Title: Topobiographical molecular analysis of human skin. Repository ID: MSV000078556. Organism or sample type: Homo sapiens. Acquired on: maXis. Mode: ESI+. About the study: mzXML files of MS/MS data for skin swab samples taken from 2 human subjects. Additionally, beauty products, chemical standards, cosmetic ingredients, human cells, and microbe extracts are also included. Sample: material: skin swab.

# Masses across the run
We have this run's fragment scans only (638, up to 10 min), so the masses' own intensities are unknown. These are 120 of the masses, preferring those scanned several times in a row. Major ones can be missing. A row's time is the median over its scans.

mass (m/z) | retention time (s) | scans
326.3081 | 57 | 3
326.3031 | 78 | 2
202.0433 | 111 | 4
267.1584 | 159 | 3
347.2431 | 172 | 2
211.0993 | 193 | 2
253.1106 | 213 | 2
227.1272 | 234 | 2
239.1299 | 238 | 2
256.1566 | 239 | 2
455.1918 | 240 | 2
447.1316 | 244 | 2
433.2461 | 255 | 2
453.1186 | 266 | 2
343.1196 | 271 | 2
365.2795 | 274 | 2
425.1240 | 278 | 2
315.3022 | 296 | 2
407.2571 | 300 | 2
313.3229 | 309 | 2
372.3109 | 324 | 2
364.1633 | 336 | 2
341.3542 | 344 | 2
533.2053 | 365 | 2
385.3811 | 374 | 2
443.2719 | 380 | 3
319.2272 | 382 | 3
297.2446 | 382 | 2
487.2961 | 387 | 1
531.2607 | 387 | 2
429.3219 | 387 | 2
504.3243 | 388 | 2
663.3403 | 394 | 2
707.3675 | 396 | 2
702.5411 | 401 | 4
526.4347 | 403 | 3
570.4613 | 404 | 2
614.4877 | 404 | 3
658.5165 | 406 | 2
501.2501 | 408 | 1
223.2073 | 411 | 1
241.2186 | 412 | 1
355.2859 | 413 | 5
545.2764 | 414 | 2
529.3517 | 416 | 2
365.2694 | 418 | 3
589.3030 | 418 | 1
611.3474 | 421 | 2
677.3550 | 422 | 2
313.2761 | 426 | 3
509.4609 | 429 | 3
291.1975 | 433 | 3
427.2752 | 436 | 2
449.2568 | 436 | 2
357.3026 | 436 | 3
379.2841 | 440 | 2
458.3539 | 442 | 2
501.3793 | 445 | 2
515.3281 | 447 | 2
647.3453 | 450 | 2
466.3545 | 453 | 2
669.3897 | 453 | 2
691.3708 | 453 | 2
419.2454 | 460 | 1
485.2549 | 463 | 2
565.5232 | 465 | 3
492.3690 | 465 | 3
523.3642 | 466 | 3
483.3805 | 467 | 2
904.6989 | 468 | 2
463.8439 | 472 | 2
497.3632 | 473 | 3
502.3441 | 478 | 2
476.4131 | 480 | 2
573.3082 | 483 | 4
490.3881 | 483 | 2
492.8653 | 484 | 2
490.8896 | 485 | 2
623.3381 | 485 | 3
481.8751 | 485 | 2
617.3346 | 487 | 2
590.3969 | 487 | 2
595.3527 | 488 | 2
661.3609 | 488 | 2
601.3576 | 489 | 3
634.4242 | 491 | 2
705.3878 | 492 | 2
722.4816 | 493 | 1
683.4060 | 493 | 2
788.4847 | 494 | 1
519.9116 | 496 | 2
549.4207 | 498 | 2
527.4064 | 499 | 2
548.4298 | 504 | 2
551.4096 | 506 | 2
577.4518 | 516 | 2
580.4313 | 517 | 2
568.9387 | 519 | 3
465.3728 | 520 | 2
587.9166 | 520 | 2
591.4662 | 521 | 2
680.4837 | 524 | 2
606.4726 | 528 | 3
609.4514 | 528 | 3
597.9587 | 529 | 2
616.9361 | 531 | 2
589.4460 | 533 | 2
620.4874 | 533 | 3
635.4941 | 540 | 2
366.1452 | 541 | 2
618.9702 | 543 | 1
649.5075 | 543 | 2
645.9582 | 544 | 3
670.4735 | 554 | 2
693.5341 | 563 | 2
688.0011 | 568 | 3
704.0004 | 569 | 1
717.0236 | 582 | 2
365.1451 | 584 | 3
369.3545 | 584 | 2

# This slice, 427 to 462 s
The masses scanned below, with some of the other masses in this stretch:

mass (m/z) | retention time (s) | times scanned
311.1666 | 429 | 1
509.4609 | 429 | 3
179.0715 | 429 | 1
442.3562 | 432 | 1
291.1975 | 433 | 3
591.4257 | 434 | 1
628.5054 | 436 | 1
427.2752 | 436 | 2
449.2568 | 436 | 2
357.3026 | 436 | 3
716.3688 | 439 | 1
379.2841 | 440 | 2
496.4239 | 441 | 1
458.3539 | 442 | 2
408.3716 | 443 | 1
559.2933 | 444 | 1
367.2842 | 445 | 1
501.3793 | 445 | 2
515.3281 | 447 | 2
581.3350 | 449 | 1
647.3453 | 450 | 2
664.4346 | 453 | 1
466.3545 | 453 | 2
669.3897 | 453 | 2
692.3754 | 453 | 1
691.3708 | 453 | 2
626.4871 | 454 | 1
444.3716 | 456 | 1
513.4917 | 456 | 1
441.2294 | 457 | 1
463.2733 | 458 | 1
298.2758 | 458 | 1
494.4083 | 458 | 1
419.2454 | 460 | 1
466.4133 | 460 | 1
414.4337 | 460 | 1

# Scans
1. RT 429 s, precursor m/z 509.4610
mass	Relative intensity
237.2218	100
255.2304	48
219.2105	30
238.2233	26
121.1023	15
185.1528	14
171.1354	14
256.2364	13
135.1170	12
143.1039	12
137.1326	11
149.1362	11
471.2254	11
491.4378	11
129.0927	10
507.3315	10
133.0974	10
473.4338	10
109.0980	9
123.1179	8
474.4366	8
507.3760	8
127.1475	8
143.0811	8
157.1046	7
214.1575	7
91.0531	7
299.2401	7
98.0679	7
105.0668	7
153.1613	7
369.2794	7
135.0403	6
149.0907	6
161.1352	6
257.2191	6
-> Tentative composition C32H61O4+. Class: Fatty Acyls.
Fragment ions: 91.0531: C7H7+; 121.1023: C9H13+; 123.1179: C9H15+; 127.1475: C9H19+; 135.1170: C10H15+; 137.1326: C10H17+; 143.1039: C8H15O2+; 153.1613: C11H21+; 171.1354: C10H19O2+; 185.1528: C11H21O2+; 219.2105: C16H27+; 237.2218: C16H29O+; 255.2304: C16H31O2+; 473.4338: C32H57O2+ (2 H2O lost); 491.4378: C32H59O3+ (H2O lost)

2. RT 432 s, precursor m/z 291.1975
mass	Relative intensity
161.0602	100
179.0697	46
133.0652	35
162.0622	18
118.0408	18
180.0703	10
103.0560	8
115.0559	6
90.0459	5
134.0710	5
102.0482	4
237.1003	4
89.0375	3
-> C18H26O3, seen as [M+H]+; assigned to Octinoxate, CCCCC(CC)COC(=O)C=Cc1ccc(OC)cc1. Class: Cinnamic acids and derivatives. This scan alone may not settle the call.
Candidates for C18H26O3 [M+H]+, with the chance of each: Octinoxate, CCCCC(CC)COC(=O)C=Cc1ccc(OC)cc1 (0.92); none of these (0.08)
Fragment ions: 133.0652: C9H9O+ (piece *C=Cc1ccc(OC)cc1); 161.0602: C10H9O2+ (piece *C(=O)C=Cc1ccc(OC)cc1); 179.0697: C10H11O3+ (piece *OC(=O)C=Cc1ccc(OC)cc1)

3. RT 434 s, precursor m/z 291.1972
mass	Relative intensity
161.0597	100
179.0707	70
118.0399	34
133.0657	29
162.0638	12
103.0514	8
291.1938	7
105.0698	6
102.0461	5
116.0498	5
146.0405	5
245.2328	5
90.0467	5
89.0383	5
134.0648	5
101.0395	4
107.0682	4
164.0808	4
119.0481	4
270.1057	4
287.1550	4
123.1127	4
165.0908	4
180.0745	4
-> C18H26O3, seen as [M+H]+; assigned to Octinoxate, CCCCC(CC)COC(=O)C=Cc1ccc(OC)cc1. Class: Cinnamic acids and derivatives. This scan alone may not settle the call.
Candidates for C18H26O3 [M+H]+, with the chance of each: Octinoxate, CCCCC(CC)COC(=O)C=Cc1ccc(OC)cc1 (0.92); none of these (0.08)
Fragment ions: 89.0383: C7H5+; 101.0395: C8H5+; 105.0698: C8H9+; 107.0682: C4H11O3+; 119.0481: C8H7O+; 133.0657: C9H9O+ (piece *C=Cc1ccc(OC)cc1); 161.0597: C10H9O2+ (piece *C(=O)C=Cc1ccc(OC)cc1); 179.0707: C10H11O3+ (piece *OC(=O)C=Cc1ccc(OC)cc1); 291.1938: precursor

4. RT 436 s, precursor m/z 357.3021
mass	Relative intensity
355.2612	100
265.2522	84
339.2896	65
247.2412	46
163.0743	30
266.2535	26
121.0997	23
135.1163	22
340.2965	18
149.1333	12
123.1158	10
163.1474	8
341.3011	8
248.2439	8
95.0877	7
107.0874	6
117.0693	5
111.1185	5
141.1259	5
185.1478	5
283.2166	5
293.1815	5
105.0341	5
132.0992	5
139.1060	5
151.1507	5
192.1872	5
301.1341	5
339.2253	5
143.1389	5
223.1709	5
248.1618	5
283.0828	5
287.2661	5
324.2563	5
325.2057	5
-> Composition C21H41O4+; not identified further. Class: Glycerolipids.
Fragment ions: 105.0341: C7H5O+; 117.0693: C9H9+; 121.0997: C9H13+; 123.1158: C9H15+; 135.1163: C10H15+; 141.1259: C9H17O+; 149.1333: C11H17+; 163.1474: C12H19+; 247.2412: C18H31+; 265.2522: C18H33O+ (C3H8O3 lost); 339.2896: C21H39O3+ (H2O lost)

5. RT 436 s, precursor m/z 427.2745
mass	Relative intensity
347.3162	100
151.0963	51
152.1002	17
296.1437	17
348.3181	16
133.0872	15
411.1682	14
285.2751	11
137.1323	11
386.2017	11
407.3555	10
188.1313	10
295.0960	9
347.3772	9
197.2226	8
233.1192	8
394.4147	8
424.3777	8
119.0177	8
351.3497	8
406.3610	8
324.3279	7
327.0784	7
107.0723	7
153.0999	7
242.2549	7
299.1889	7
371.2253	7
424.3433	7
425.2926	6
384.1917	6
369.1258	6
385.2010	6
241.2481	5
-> [M+H]+ of C20H42O7S; a weak lead is 2-[2-(2-tetradecoxyethoxy)ethoxy]ethyl hydrogen sulfate, CCCCCCCCCCCCCCOCCOCCOCCOS(=O)(=O)O or something close to it.
Fragment ions: 137.1323: C10H17+; 151.0963: C6H15O4+; 233.1192: C11H21O3S+; 285.2751: C18H37O2+; 347.3162: C20H43O4+ (SO3 lost)

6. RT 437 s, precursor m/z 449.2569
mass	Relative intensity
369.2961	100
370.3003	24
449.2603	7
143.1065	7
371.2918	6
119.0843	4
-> Comes out with scan 5, and together they fit one molecule, C20H42O7S, as [M+H]+ there and [M+Na]+ here. [M+Na]+ of C20H42O7S; probably 2-[2-(2-tetradecoxyethoxy)ethoxy]ethyl hydrogen sulfate, CCCCCCCCCCCCCCOCCOCCOCCOS(=O)(=O)O or a near isomer. Class: Organic sulfuric acids and derivatives. This scan alone may not settle the call.
Fragment ions: 143.1065: C8H15O2+; 369.2961: C20H42NaO4+ (SO3 lost)

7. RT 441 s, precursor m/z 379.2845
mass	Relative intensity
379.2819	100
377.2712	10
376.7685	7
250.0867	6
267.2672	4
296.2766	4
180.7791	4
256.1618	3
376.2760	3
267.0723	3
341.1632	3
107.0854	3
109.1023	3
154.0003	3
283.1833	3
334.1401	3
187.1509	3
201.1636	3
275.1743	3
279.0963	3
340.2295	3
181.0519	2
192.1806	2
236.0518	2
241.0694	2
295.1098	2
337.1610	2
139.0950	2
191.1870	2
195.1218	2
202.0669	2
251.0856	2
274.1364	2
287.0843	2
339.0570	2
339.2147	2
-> Composition C21H40NaO4+; not identified further. Another ion of the same compound would help confirm this.

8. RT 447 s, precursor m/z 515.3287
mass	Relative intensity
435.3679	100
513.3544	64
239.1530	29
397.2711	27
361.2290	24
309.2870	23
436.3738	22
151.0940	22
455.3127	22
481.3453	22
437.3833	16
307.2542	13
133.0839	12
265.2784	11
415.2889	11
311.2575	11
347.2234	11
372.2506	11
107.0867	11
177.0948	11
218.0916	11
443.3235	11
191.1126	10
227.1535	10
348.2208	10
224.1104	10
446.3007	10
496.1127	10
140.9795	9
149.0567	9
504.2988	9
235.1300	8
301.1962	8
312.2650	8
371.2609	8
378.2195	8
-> Tentative composition C24H51O9S+. This scan alone may not settle the call.

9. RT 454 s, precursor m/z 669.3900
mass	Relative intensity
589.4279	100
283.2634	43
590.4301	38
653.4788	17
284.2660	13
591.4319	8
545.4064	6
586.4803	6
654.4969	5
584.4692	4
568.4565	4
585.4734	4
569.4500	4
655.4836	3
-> [M+Na]+ of C30H62O12S; a weak lead is CCCCCCCCCCCCCCOCCOCCOCCOCCOCCOCCOCCOCCOS(=O)(=O)O or something close to it. This scan alone may not settle the call.
Fragment ions: 283.2634: C18H35O2+; 589.4279: C30H62NaO9+ (SO3 lost)

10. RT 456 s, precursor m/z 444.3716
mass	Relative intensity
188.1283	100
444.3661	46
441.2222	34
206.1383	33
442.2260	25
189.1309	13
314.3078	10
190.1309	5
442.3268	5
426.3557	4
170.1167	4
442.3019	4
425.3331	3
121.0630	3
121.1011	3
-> Tentative composition C25H50NO5+.
Fragment ions: 188.1283: C9H18NO3+; 206.1383: C9H20NO4+; 426.3557: C25H48NO4+ (H2O lost); 444.3661: precursor

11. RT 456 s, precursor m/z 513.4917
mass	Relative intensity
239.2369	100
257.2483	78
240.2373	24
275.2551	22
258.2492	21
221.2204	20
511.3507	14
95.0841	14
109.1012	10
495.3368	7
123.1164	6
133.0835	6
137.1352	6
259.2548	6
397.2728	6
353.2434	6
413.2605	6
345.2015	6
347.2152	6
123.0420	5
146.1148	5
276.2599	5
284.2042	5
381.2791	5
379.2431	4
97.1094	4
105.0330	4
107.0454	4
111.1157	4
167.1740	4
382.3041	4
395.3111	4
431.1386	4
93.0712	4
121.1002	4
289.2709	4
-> Tentative composition C32H65O4+. This scan alone may not settle the call.
Fragment ions: 93.0712: C7H9+; 95.0841: C7H11+; 109.1012: C8H13+; 111.1157: C8H15+; 121.1002: C9H13+; 123.1164: C9H15+; 239.2369: C16H31O+; 257.2483: C16H33O2+; 275.2551: C16H35O3+; 289.2709: C17H37O3+

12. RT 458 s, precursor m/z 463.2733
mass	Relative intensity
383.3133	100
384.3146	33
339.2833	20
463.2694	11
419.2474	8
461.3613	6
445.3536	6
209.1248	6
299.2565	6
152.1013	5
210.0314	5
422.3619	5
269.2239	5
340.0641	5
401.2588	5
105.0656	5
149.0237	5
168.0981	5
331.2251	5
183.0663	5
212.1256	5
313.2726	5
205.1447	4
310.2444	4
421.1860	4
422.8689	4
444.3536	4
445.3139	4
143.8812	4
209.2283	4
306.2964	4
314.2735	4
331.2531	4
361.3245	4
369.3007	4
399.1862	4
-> C21H44NaO7S+; most likely C21H44O7S as [M+Na]+. No structure assigned. This scan alone may not settle the call.
Candidates for C21H44O7S [M+Na]+, with the chance of each: 2-[2-(2-pentadecoxyethoxy)ethoxy]ethyl hydrogen sulfate, CCCCCCCCCCCCCCCOCCOCCOCCOS(=O)(=O)O (0.49); none of these (0.51)
Fragment ions: 205.1447: C10H21O4+; 299.2565: C18H35O3+; 313.2726: C19H37O3+; 339.2833: C19H40NaO3+; 383.3133: C21H44NaO4+ (SO3 lost); 463.2694: precursor

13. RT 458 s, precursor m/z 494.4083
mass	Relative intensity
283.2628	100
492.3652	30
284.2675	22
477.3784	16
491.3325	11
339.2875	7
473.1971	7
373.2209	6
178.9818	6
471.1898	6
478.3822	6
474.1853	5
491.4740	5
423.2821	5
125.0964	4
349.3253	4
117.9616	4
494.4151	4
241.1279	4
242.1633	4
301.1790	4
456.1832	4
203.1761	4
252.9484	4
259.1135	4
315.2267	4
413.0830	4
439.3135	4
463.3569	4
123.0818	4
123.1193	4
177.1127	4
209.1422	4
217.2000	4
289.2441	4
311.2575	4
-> Tentative composition C26H56NO7+. This scan alone may not settle the call. Some main peaks are unassigned, so the spectrum may be mixed.

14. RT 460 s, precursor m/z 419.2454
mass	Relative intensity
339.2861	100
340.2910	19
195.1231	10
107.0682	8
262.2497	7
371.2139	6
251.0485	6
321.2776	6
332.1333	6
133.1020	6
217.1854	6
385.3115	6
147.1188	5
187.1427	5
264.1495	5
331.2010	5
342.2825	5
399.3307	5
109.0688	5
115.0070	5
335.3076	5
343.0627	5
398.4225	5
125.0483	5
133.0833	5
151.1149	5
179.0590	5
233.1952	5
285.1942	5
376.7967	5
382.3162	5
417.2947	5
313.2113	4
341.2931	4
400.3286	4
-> Tentative composition C19H40NaO6S+. Another ion of the same compound would help confirm this.
Fragment ions: 107.0682: C4H11O3+; 133.0833: C6H13O3+; 147.1188: C8H19S+; 195.1231: C8H19O5+; 321.2776: C19H38NaO2+ (H2O4S lost); 339.2861: C19H40NaO3+ (SO3 lost)

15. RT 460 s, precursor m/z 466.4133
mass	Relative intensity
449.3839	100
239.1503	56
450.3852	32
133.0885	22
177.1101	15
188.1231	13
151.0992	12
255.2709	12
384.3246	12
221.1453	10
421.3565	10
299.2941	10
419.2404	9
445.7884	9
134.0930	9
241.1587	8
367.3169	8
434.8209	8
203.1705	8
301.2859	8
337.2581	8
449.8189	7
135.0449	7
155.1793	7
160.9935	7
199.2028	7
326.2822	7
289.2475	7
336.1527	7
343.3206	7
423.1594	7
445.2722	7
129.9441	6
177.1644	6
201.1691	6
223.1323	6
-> Tentative composition C25H56NO6+. This scan alone may not settle the call.
Fragment ions: 155.1793: C11H23+; 177.1644: C13H21+; 199.2028: C13H27O+; 337.2581: C17H37O6+; 367.3169: C23H43O3+; 449.3839: C25H53O6+ (NH3 lost)

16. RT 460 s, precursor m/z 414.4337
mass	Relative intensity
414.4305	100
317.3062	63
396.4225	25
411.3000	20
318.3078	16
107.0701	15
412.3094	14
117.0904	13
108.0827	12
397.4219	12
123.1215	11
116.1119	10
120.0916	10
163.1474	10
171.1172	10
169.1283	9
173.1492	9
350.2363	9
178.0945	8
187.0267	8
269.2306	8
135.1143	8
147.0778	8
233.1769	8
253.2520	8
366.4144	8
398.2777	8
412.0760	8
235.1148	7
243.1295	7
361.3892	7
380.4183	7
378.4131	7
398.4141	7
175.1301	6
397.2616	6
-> Tentative composition C26H56NO2+. This scan alone may not settle the call. Some main peaks are unassigned, so the spectrum may be mixed.

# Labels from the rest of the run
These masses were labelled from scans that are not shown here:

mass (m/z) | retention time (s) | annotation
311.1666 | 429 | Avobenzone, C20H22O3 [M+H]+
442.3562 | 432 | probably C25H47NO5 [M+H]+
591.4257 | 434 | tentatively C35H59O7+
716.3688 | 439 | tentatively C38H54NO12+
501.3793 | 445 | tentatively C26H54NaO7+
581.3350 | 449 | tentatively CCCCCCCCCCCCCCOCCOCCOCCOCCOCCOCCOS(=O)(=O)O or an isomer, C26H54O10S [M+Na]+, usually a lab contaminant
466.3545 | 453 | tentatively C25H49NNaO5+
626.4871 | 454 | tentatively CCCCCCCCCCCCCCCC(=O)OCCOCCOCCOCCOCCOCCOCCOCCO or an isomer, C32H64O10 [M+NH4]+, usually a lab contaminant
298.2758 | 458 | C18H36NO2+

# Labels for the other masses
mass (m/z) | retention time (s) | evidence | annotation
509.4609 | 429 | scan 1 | tentatively C32H61O4+
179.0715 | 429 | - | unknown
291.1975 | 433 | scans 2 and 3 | likely Octinoxate, C18H26O3 [M+H]+, usually a lab contaminant
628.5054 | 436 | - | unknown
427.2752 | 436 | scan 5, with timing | probably [M+H]+ of the molecule that gives 449.2568 (C20H42O7S), usually a lab contaminant
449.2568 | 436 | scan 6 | likely 2-[2-(2-tetradecoxyethoxy)ethoxy]ethyl hydrogen sulfate or an isomer, C20H42O7S [M+Na]+, usually a lab contaminant
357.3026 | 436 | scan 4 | C21H41O4+
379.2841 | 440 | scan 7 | probably C21H40NaO4+
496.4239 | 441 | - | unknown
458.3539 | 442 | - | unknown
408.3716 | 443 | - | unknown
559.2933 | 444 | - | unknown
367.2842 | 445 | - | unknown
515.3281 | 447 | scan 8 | tentatively C24H51O9S+
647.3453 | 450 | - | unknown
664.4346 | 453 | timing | probably [M+NH4]+ of the molecule that gives 669.3897 (C30H62O12S), usually a lab contaminant
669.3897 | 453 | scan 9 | tentatively CCCCCCCCCCCCCCOCCOCCOCCOCCOCCOCCOCCOCCOS(=O)(=O)O or an isomer, C30H62O12S [M+Na]+, usually a lab contaminant
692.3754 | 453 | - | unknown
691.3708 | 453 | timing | probably [M+2Na-H]+ of the molecule that gives 669.3897 (C30H62O12S), usually a lab contaminant
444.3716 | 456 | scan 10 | tentatively C25H50NO5+
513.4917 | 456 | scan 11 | tentatively C32H65O4+
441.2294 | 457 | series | likely an ethoxylated polymer, one of a series 44.026 Da apart in neutral mass
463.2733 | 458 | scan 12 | probably C21H44O7S [M+Na]+
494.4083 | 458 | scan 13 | tentatively C26H56NO7+ (the spectrum may be mixed), in a PEG-type series, so probably a contaminant
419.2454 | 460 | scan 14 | tentatively C19H40NaO6S+
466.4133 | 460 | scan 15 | tentatively C25H56NO6+
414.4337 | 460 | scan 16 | tentatively C26H56NO2+ (the spectrum may be mixed)

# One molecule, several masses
- At 436 s, 2 masses probably come from one molecule, likely 2-[2-(2-tetradecoxyethoxy)ethoxy]ethyl hydrogen sulfate or an isomer (C20H42O7S), usually a lab contaminant: 449.2568 [M+Na]+ and 427.2752 [M+H]+.
- At 453 s, 3 masses probably come from one molecule, tentatively CCCCCCCCCCCCCCOCCOCCOCCOCCOCCOCCOCCOCCOS(=O)(=O)O or an isomer (C30H62O12S), usually a lab contaminant: 669.3897 [M+Na]+, 664.4346 [M+NH4]+ and 691.3708 [M+2Na-H]+.